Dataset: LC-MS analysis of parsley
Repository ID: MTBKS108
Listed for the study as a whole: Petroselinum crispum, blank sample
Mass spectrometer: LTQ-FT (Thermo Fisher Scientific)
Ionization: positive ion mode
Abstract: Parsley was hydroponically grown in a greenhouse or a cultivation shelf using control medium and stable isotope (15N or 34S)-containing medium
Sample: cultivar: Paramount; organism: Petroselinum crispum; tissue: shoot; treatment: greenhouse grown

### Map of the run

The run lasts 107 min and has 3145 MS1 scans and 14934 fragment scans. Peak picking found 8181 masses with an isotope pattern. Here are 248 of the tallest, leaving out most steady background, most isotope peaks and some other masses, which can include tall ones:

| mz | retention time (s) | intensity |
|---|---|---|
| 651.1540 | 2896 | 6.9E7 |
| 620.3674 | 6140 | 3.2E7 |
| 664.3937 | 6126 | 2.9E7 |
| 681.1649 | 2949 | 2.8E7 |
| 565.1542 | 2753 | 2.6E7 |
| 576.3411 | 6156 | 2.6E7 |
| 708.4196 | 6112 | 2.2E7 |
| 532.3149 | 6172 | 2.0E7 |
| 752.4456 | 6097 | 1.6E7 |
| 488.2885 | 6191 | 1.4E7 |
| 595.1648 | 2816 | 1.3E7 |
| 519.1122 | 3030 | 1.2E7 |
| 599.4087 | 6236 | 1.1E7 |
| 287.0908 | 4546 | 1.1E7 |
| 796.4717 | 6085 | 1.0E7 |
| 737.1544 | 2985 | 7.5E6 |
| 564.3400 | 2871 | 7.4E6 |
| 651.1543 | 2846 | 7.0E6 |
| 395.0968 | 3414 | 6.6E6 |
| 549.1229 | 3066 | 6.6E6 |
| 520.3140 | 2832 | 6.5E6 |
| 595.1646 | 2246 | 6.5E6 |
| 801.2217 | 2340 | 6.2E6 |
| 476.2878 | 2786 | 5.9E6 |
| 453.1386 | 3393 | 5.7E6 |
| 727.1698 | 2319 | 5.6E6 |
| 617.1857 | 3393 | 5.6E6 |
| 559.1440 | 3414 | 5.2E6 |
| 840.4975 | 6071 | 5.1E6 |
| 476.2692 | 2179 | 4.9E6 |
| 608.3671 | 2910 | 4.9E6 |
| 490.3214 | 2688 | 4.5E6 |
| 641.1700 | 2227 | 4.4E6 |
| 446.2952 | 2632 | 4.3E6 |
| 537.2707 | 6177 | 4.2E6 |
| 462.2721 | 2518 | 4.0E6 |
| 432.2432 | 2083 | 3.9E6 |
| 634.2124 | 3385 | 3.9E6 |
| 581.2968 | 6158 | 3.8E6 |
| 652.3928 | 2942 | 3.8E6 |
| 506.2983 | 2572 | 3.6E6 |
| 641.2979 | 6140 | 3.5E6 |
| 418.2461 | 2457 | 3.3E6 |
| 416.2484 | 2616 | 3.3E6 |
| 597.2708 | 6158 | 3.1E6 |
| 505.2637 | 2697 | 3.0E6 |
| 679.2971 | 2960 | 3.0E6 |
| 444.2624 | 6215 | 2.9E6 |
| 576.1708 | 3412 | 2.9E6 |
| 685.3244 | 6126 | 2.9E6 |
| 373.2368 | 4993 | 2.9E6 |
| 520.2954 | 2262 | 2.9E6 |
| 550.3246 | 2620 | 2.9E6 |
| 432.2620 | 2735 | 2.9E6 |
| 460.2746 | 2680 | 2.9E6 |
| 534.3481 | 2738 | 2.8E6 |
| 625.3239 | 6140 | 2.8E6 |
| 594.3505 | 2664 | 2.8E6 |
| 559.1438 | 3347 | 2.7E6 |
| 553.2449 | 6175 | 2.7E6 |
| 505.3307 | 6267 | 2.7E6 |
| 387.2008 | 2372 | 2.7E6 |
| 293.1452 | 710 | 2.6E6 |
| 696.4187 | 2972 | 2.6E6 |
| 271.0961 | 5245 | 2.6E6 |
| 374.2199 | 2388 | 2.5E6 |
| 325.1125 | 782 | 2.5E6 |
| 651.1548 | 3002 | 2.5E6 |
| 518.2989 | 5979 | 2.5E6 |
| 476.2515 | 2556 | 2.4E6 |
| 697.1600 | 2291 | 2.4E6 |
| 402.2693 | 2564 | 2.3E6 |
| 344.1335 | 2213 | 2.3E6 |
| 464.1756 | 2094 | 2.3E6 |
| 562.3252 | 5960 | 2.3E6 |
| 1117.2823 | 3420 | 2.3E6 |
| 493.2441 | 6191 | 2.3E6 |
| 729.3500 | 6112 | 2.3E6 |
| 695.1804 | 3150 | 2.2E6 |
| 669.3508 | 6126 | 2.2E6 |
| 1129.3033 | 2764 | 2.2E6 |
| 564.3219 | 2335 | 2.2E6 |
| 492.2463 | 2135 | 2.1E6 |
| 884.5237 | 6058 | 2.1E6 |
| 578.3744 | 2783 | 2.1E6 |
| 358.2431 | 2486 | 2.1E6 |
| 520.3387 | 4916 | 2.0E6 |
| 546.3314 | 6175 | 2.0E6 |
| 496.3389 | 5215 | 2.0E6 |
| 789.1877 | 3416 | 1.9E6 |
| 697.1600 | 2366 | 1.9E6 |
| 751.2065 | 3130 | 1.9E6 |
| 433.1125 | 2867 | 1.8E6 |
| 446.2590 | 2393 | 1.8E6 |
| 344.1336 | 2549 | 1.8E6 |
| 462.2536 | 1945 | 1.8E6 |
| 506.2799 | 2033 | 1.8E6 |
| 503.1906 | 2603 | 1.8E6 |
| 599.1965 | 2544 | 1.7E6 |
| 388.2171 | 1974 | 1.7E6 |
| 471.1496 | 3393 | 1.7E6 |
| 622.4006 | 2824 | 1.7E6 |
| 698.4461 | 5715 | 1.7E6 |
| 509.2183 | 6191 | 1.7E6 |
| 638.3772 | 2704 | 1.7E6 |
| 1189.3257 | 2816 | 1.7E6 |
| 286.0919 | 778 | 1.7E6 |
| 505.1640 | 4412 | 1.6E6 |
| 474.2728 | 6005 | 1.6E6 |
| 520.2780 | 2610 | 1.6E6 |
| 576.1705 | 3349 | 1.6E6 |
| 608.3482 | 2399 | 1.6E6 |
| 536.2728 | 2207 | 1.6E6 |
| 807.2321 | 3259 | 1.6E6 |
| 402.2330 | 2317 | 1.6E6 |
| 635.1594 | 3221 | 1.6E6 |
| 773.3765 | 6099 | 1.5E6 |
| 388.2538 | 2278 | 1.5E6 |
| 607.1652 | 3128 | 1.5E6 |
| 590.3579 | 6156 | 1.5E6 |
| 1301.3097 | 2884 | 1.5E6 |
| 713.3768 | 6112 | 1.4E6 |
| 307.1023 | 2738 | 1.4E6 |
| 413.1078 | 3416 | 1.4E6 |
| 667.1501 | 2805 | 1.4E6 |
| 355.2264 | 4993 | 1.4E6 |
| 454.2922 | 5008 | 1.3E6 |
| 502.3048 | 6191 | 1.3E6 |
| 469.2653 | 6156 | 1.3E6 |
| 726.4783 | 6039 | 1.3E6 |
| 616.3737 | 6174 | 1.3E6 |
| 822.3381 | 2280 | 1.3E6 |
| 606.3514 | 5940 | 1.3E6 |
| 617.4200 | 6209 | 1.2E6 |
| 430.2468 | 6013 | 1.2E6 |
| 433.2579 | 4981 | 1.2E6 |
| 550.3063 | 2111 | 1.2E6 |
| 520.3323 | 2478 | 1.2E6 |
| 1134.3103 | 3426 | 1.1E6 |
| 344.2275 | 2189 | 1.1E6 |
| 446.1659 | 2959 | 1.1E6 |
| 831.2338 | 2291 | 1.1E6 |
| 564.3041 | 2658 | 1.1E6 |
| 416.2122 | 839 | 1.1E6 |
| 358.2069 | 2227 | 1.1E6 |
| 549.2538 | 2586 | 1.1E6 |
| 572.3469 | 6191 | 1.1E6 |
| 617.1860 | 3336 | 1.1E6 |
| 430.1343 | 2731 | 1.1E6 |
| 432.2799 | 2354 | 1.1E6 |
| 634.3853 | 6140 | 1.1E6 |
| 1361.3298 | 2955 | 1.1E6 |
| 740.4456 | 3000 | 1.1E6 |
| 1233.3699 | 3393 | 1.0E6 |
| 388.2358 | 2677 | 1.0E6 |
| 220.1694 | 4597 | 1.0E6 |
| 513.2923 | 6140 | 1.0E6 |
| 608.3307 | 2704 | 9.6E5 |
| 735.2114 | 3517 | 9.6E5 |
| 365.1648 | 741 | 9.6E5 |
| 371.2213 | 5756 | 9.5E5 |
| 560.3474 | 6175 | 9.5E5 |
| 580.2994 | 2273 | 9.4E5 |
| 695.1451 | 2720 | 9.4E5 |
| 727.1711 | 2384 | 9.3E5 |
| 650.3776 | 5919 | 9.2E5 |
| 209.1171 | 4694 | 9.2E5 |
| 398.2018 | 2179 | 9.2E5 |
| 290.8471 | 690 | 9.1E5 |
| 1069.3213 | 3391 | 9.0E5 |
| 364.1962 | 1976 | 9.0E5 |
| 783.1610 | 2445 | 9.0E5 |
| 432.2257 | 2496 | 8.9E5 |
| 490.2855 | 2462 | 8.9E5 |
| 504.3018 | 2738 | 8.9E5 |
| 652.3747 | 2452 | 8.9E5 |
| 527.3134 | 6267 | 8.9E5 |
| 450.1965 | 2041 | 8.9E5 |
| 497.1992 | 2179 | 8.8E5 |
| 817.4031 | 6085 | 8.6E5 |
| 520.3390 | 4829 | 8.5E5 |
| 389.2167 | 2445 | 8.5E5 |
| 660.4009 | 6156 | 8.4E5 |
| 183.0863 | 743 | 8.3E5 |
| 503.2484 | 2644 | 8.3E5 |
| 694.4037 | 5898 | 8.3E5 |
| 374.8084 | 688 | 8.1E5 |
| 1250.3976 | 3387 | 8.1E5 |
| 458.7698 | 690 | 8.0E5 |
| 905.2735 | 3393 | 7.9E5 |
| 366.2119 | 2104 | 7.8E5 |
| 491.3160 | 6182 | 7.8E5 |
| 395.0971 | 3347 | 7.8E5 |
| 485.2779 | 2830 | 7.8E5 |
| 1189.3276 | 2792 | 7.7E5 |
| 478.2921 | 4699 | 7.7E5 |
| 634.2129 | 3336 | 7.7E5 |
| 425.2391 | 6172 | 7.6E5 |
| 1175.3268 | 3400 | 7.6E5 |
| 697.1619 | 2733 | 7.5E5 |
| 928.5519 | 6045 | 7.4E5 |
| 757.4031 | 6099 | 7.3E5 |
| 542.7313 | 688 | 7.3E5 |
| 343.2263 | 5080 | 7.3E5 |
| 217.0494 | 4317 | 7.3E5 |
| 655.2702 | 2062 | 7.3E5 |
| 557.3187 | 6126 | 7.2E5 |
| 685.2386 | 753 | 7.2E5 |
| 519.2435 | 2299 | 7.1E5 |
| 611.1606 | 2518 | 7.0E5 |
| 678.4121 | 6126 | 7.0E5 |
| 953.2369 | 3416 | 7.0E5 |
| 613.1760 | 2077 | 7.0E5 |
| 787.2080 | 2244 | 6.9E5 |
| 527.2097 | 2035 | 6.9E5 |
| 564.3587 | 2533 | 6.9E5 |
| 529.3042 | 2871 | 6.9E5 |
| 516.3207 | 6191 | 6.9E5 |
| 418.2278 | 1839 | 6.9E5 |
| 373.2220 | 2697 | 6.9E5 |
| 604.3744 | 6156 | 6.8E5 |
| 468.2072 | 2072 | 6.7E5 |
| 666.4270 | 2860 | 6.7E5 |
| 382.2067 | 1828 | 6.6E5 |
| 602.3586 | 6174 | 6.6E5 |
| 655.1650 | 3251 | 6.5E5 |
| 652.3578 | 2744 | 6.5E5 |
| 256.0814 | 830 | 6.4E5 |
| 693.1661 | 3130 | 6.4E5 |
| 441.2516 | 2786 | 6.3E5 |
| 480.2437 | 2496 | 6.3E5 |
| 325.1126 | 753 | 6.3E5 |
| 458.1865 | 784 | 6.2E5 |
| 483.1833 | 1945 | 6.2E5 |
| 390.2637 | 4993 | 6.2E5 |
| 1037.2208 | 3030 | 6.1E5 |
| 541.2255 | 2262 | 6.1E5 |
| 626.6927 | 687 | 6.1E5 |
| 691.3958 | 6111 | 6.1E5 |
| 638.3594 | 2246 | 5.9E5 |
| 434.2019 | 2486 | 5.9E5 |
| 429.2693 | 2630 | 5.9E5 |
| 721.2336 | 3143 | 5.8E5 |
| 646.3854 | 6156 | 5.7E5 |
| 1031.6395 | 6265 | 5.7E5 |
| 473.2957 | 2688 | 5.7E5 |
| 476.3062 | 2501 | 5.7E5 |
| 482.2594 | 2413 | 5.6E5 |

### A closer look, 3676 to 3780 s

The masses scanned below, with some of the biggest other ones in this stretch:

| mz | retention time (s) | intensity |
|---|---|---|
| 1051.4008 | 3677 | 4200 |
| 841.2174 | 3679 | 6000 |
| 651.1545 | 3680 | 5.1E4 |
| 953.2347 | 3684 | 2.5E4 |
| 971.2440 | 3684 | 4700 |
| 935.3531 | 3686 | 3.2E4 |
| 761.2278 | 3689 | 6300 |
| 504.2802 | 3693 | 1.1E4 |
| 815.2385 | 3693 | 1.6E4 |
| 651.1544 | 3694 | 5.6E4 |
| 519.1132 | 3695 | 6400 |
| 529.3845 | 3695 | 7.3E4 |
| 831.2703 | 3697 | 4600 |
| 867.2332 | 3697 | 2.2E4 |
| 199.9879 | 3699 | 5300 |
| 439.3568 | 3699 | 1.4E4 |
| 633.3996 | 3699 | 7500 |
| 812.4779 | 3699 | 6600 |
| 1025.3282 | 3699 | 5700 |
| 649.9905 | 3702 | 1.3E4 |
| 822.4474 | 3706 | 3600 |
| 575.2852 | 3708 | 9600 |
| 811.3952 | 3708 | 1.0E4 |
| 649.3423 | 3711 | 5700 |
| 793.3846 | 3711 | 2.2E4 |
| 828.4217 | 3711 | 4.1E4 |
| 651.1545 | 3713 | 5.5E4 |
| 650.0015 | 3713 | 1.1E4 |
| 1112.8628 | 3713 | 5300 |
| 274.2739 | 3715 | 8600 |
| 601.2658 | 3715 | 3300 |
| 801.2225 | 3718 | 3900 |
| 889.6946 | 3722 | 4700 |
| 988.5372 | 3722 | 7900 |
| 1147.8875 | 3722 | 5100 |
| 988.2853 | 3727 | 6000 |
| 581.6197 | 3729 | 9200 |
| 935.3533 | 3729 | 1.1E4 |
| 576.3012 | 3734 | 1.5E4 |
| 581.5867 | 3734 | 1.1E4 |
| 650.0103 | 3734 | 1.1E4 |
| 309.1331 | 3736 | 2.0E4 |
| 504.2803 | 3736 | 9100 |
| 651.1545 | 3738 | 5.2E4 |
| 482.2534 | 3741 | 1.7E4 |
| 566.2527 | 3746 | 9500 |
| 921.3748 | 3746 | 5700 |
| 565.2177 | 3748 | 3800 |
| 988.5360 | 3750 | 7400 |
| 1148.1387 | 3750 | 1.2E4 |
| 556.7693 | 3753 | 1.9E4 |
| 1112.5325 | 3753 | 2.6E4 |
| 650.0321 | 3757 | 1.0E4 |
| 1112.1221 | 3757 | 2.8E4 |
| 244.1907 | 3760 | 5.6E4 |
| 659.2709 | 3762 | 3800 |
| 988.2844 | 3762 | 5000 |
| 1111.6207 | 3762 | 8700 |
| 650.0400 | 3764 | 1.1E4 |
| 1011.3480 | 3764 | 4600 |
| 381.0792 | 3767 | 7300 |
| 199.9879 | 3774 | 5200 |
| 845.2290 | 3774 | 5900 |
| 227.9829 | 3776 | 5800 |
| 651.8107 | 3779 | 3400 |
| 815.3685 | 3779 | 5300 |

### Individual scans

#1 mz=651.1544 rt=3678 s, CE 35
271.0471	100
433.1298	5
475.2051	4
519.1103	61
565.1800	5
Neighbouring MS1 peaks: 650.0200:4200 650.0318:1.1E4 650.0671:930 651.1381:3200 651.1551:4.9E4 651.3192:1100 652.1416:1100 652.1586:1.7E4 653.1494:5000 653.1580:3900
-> Composition C29H31O17+; not identified further. A better scan would help confirm this.

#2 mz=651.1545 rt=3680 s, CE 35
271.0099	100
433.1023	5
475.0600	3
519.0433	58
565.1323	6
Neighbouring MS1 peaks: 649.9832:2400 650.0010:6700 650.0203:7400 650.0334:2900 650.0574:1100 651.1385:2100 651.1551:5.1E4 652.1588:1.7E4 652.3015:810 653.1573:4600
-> Composition C29H31O17+; not identified further. A better scan would help confirm this.

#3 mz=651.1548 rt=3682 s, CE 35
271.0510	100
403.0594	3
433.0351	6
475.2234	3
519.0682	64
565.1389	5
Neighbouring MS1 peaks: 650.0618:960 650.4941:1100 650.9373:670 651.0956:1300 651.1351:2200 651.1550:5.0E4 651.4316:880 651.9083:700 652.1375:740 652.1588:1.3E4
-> Composition C29H31O17+; not identified further. A better scan would help confirm this. Some main peaks are unassigned, so the spectrum may be mixed.

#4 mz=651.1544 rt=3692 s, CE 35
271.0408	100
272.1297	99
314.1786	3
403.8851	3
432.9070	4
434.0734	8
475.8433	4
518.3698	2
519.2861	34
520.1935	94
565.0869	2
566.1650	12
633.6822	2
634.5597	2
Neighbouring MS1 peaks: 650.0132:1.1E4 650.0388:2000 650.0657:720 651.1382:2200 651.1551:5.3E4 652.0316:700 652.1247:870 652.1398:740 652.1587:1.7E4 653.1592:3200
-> Composition C29H31O17+; not identified further. A better scan would help confirm this. Some main peaks are unassigned, so the spectrum may be mixed.

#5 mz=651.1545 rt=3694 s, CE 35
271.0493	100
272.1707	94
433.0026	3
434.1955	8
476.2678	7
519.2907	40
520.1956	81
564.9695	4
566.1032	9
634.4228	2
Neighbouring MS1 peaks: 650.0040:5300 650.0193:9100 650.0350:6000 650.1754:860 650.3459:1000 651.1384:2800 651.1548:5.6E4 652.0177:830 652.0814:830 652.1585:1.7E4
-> Composition C29H31O17+; not identified further. A better scan would help confirm this. Some main peaks are unassigned, so the spectrum may be mixed.

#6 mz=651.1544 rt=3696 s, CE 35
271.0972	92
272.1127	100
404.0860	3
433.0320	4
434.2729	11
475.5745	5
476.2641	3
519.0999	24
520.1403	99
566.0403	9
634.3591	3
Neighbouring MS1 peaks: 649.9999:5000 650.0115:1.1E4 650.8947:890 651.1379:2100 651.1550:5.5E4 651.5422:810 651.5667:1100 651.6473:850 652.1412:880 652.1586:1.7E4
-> Composition C29H31O17+; not identified further. A better scan would help confirm this.

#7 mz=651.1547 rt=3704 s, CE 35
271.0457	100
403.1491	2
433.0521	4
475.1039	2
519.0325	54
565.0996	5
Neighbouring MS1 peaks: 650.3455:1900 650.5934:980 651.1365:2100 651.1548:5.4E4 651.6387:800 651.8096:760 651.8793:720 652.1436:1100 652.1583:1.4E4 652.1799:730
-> Likely formula C29H30O17 ([M+H]+, ion C29H31O17+). A better scan would help confirm this. (p = 0.77).
Annotated peaks: 565.0996 = C28H21O13+ | 271.0457 = C11H11O8+

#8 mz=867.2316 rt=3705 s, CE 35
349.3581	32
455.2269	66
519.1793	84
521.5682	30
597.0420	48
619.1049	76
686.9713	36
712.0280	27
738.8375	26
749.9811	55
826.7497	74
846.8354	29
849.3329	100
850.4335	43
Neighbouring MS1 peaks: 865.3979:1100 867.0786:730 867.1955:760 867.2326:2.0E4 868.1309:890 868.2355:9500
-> Best ion formula, uncertain: C40H44NaO20+. Some main peaks are unassigned, so the spectrum may be mixed.

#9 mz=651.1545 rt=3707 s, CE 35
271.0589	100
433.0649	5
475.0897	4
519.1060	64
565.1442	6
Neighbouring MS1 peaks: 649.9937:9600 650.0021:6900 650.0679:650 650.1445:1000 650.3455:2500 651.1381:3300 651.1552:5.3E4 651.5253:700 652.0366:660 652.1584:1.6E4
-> Likely formula C29H30O17 ([M+H]+, ion C29H31O17+). A better scan would help confirm this. (p = 0.77).
Annotated peaks: 271.0589 = C15H11O5+

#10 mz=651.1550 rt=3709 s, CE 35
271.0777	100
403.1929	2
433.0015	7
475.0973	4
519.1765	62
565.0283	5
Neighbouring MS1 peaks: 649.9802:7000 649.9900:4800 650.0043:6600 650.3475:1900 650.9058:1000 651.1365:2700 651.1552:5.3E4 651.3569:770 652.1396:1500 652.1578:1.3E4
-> Composition C29H31O17+; not identified further. A better scan would help confirm this.

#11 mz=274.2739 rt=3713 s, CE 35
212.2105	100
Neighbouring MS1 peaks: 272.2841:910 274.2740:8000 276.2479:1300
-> Best ion formula, uncertain: C16H36NO2+. Some main peaks are unassigned, so the spectrum may be mixed.

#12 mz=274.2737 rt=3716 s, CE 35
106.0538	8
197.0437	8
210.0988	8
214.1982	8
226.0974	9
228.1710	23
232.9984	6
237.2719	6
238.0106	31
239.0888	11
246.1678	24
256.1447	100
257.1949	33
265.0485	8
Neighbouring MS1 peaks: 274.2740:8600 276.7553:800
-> Best ion formula, uncertain: C16H36NO2+. Some main peaks are unassigned, so the spectrum may be mixed.

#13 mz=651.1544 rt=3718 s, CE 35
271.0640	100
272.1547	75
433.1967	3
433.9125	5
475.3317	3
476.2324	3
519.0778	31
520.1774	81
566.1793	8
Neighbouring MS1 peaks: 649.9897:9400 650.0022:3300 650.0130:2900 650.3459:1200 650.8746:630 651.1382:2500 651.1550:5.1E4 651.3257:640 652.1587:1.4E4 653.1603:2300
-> Composition C29H31O17+; not identified further. A better scan would help confirm this.

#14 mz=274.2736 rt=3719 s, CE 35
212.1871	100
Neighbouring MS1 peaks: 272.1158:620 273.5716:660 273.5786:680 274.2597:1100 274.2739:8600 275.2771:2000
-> Best ion formula, uncertain: C16H36NO2+. A better scan would help confirm this. Some main peaks are unassigned, so the spectrum may be mixed.

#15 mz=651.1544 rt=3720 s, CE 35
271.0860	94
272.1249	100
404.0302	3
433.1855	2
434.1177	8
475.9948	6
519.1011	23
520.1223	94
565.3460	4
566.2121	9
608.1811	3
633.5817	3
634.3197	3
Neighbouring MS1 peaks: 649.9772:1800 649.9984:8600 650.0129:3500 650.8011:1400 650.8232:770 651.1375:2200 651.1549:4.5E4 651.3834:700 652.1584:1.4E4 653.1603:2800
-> Composition C29H31O17+; not identified further. A better scan would help confirm this. (p = 0.98).
Annotated peaks: 520.1223 = C24H24O13+• | 272.1249 = C13H20O6+•

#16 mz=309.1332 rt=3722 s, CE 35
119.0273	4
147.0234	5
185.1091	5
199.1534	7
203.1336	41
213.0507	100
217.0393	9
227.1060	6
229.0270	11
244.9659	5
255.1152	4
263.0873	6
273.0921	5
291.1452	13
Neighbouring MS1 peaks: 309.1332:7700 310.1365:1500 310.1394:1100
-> Composition C16H21O6+; not identified further. A better scan would help confirm this. Some main peaks are unassigned, so the spectrum may be mixed.

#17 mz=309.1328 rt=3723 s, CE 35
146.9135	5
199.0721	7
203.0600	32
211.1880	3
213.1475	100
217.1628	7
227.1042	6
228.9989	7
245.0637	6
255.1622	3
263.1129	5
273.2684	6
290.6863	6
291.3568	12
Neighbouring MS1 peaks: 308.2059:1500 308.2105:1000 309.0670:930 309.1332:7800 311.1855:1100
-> Composition C16H21O6+; not identified further. A better scan would help confirm this.

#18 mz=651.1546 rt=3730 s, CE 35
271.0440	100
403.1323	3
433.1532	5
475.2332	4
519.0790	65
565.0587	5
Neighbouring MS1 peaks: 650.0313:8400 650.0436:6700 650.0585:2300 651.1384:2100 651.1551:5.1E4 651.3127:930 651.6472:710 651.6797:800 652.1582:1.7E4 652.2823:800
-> Composition C29H31O17+; not identified further. A better scan would help confirm this. (p = 0.95).
Annotated peaks: 519.0790 = C23H19O14+ | 271.0440 = C11H11O8+

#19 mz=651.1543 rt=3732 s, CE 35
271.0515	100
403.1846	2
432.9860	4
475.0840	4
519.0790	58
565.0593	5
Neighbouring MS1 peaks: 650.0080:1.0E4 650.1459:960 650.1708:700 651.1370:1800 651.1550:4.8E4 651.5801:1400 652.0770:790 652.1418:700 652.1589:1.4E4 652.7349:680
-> Composition C29H31O17+; not identified further. A better scan would help confirm this.

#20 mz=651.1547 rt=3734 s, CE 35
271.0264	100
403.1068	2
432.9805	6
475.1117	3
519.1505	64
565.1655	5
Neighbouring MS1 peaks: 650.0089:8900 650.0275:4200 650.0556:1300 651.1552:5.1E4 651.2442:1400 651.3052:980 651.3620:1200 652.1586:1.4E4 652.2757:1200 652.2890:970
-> Composition C29H31O17+; not identified further. A better scan would help confirm this.

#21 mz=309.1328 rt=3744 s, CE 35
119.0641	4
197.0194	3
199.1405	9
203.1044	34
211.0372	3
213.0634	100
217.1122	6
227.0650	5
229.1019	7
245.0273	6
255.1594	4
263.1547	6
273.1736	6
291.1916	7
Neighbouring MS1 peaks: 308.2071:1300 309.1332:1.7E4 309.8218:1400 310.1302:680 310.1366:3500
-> Composition C16H21O6+; not identified further. A better scan would help confirm this. Some main peaks are unassigned, so the spectrum may be mixed.

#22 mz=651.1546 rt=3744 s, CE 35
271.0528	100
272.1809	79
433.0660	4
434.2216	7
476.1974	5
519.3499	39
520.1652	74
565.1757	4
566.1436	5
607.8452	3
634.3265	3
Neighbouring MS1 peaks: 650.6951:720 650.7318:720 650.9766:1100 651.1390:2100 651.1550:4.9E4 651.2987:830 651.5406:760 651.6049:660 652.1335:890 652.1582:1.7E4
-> Composition C29H31O17+; not identified further. A better scan would help confirm this. Some main peaks are unassigned, so the spectrum may be mixed.

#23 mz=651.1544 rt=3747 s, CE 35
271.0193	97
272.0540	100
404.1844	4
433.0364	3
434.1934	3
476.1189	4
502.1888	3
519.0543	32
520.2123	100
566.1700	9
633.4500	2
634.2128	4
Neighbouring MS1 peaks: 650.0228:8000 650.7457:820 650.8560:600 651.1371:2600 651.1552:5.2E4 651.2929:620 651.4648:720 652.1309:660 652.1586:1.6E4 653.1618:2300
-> Composition C29H31O17+; not identified further. A better scan would help confirm this. Some main peaks are unassigned, so the spectrum may be mixed.

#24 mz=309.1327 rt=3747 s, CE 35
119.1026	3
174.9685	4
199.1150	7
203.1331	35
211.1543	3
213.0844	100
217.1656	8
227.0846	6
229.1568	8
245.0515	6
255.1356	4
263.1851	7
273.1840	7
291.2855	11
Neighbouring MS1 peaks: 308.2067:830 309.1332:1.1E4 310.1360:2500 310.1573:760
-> Composition C16H21O6+; not identified further. A better scan would help confirm this. Some main peaks are unassigned, so the spectrum may be mixed.

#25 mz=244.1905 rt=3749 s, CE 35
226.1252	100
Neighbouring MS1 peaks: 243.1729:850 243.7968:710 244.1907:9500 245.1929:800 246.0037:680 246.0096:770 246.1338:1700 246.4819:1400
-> Best ion formula, uncertain: C13H26NO3+. A better scan would help confirm this. Some main peaks are unassigned, so the spectrum may be mixed.

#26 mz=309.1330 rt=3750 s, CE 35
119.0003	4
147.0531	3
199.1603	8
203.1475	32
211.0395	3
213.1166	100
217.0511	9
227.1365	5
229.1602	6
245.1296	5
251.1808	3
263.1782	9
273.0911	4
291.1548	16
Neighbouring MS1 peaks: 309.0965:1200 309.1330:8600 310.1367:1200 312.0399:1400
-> Composition C16H21O6+; not identified further. A better scan would help confirm this. Some main peaks are unassigned, so the spectrum may be mixed.

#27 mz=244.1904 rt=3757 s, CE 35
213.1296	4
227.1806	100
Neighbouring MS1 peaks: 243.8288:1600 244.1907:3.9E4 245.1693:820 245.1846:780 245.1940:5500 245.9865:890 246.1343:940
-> Best ion formula, uncertain: C13H26NO3+. A better scan would help confirm this. Some main peaks are unassigned, so the spectrum may be mixed.

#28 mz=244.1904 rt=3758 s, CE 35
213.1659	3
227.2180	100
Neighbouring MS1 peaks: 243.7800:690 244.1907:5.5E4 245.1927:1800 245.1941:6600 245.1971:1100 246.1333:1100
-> Best ion formula, uncertain: C13H26NO3+. A better scan would help confirm this. Some main peaks are unassigned, so the spectrum may be mixed.

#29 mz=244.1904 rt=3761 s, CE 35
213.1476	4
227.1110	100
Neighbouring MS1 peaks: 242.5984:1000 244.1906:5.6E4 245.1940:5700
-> Best ion formula, uncertain: C13H26NO3+. A better scan would help confirm this. Some main peaks are unassigned, so the spectrum may be mixed.

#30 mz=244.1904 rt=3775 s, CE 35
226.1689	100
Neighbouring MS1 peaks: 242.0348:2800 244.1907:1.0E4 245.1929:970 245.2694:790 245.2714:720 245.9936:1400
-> Composition C13H26NO3+; not identified further. A better scan would help confirm this. Some main peaks are unassigned, so the spectrum may be mixed.

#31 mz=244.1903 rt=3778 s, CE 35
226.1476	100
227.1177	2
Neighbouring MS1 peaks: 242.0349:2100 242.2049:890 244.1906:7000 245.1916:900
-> Composition C13H26NO3+; not identified further. A better scan would help confirm this. Some main peaks are unassigned, so the spectrum may be mixed.

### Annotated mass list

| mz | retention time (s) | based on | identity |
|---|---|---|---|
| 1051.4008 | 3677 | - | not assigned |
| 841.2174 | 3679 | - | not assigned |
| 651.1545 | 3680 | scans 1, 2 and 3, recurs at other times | probably C29H31O17+ (perhaps background, or a peak's tail) |
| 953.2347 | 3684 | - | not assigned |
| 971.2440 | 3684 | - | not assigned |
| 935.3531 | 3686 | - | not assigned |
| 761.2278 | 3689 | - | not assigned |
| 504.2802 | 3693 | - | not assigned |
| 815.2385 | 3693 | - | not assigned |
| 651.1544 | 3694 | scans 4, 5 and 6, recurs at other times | probably C29H31O17+ (the spectrum may be mixed) (perhaps background, or a peak's tail) |
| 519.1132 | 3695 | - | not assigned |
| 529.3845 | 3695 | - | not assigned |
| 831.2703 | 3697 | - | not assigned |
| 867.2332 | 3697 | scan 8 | tentatively C40H44NaO20+ (the spectrum may be mixed) |
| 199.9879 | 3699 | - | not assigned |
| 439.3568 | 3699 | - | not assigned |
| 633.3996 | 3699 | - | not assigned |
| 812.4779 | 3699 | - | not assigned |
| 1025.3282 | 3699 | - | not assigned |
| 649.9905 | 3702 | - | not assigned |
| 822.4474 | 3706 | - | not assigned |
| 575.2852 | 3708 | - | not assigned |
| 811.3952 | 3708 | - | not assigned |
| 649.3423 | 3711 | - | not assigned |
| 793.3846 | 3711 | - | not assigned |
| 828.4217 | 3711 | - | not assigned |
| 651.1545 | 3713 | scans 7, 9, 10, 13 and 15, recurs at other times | probably C29H30O17 [M+H]+ (perhaps background, or a peak's tail) |
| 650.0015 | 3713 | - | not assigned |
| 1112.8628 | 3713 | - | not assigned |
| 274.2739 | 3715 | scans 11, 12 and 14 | tentatively C16H36NO2+ (the spectrum may be mixed) |
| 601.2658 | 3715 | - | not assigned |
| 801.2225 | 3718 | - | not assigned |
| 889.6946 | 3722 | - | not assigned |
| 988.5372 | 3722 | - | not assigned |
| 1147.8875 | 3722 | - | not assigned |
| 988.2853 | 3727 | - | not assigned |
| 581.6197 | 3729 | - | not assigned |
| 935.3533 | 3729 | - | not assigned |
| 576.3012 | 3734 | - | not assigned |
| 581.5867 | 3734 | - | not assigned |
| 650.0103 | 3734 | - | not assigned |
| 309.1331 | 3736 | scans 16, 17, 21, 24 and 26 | probably C16H21O6+ (the spectrum may be mixed) |
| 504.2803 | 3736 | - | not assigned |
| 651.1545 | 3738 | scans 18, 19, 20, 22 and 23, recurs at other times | probably C29H31O17+ (perhaps background, or a peak's tail) |
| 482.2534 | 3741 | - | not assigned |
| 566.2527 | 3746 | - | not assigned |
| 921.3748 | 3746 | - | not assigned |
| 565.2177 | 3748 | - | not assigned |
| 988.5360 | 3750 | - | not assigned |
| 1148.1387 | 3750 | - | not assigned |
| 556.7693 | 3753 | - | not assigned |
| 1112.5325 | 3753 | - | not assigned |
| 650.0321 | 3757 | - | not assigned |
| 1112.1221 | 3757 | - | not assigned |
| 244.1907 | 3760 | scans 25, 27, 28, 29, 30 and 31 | tentatively C13H26NO3+ (the spectrum may be mixed) |
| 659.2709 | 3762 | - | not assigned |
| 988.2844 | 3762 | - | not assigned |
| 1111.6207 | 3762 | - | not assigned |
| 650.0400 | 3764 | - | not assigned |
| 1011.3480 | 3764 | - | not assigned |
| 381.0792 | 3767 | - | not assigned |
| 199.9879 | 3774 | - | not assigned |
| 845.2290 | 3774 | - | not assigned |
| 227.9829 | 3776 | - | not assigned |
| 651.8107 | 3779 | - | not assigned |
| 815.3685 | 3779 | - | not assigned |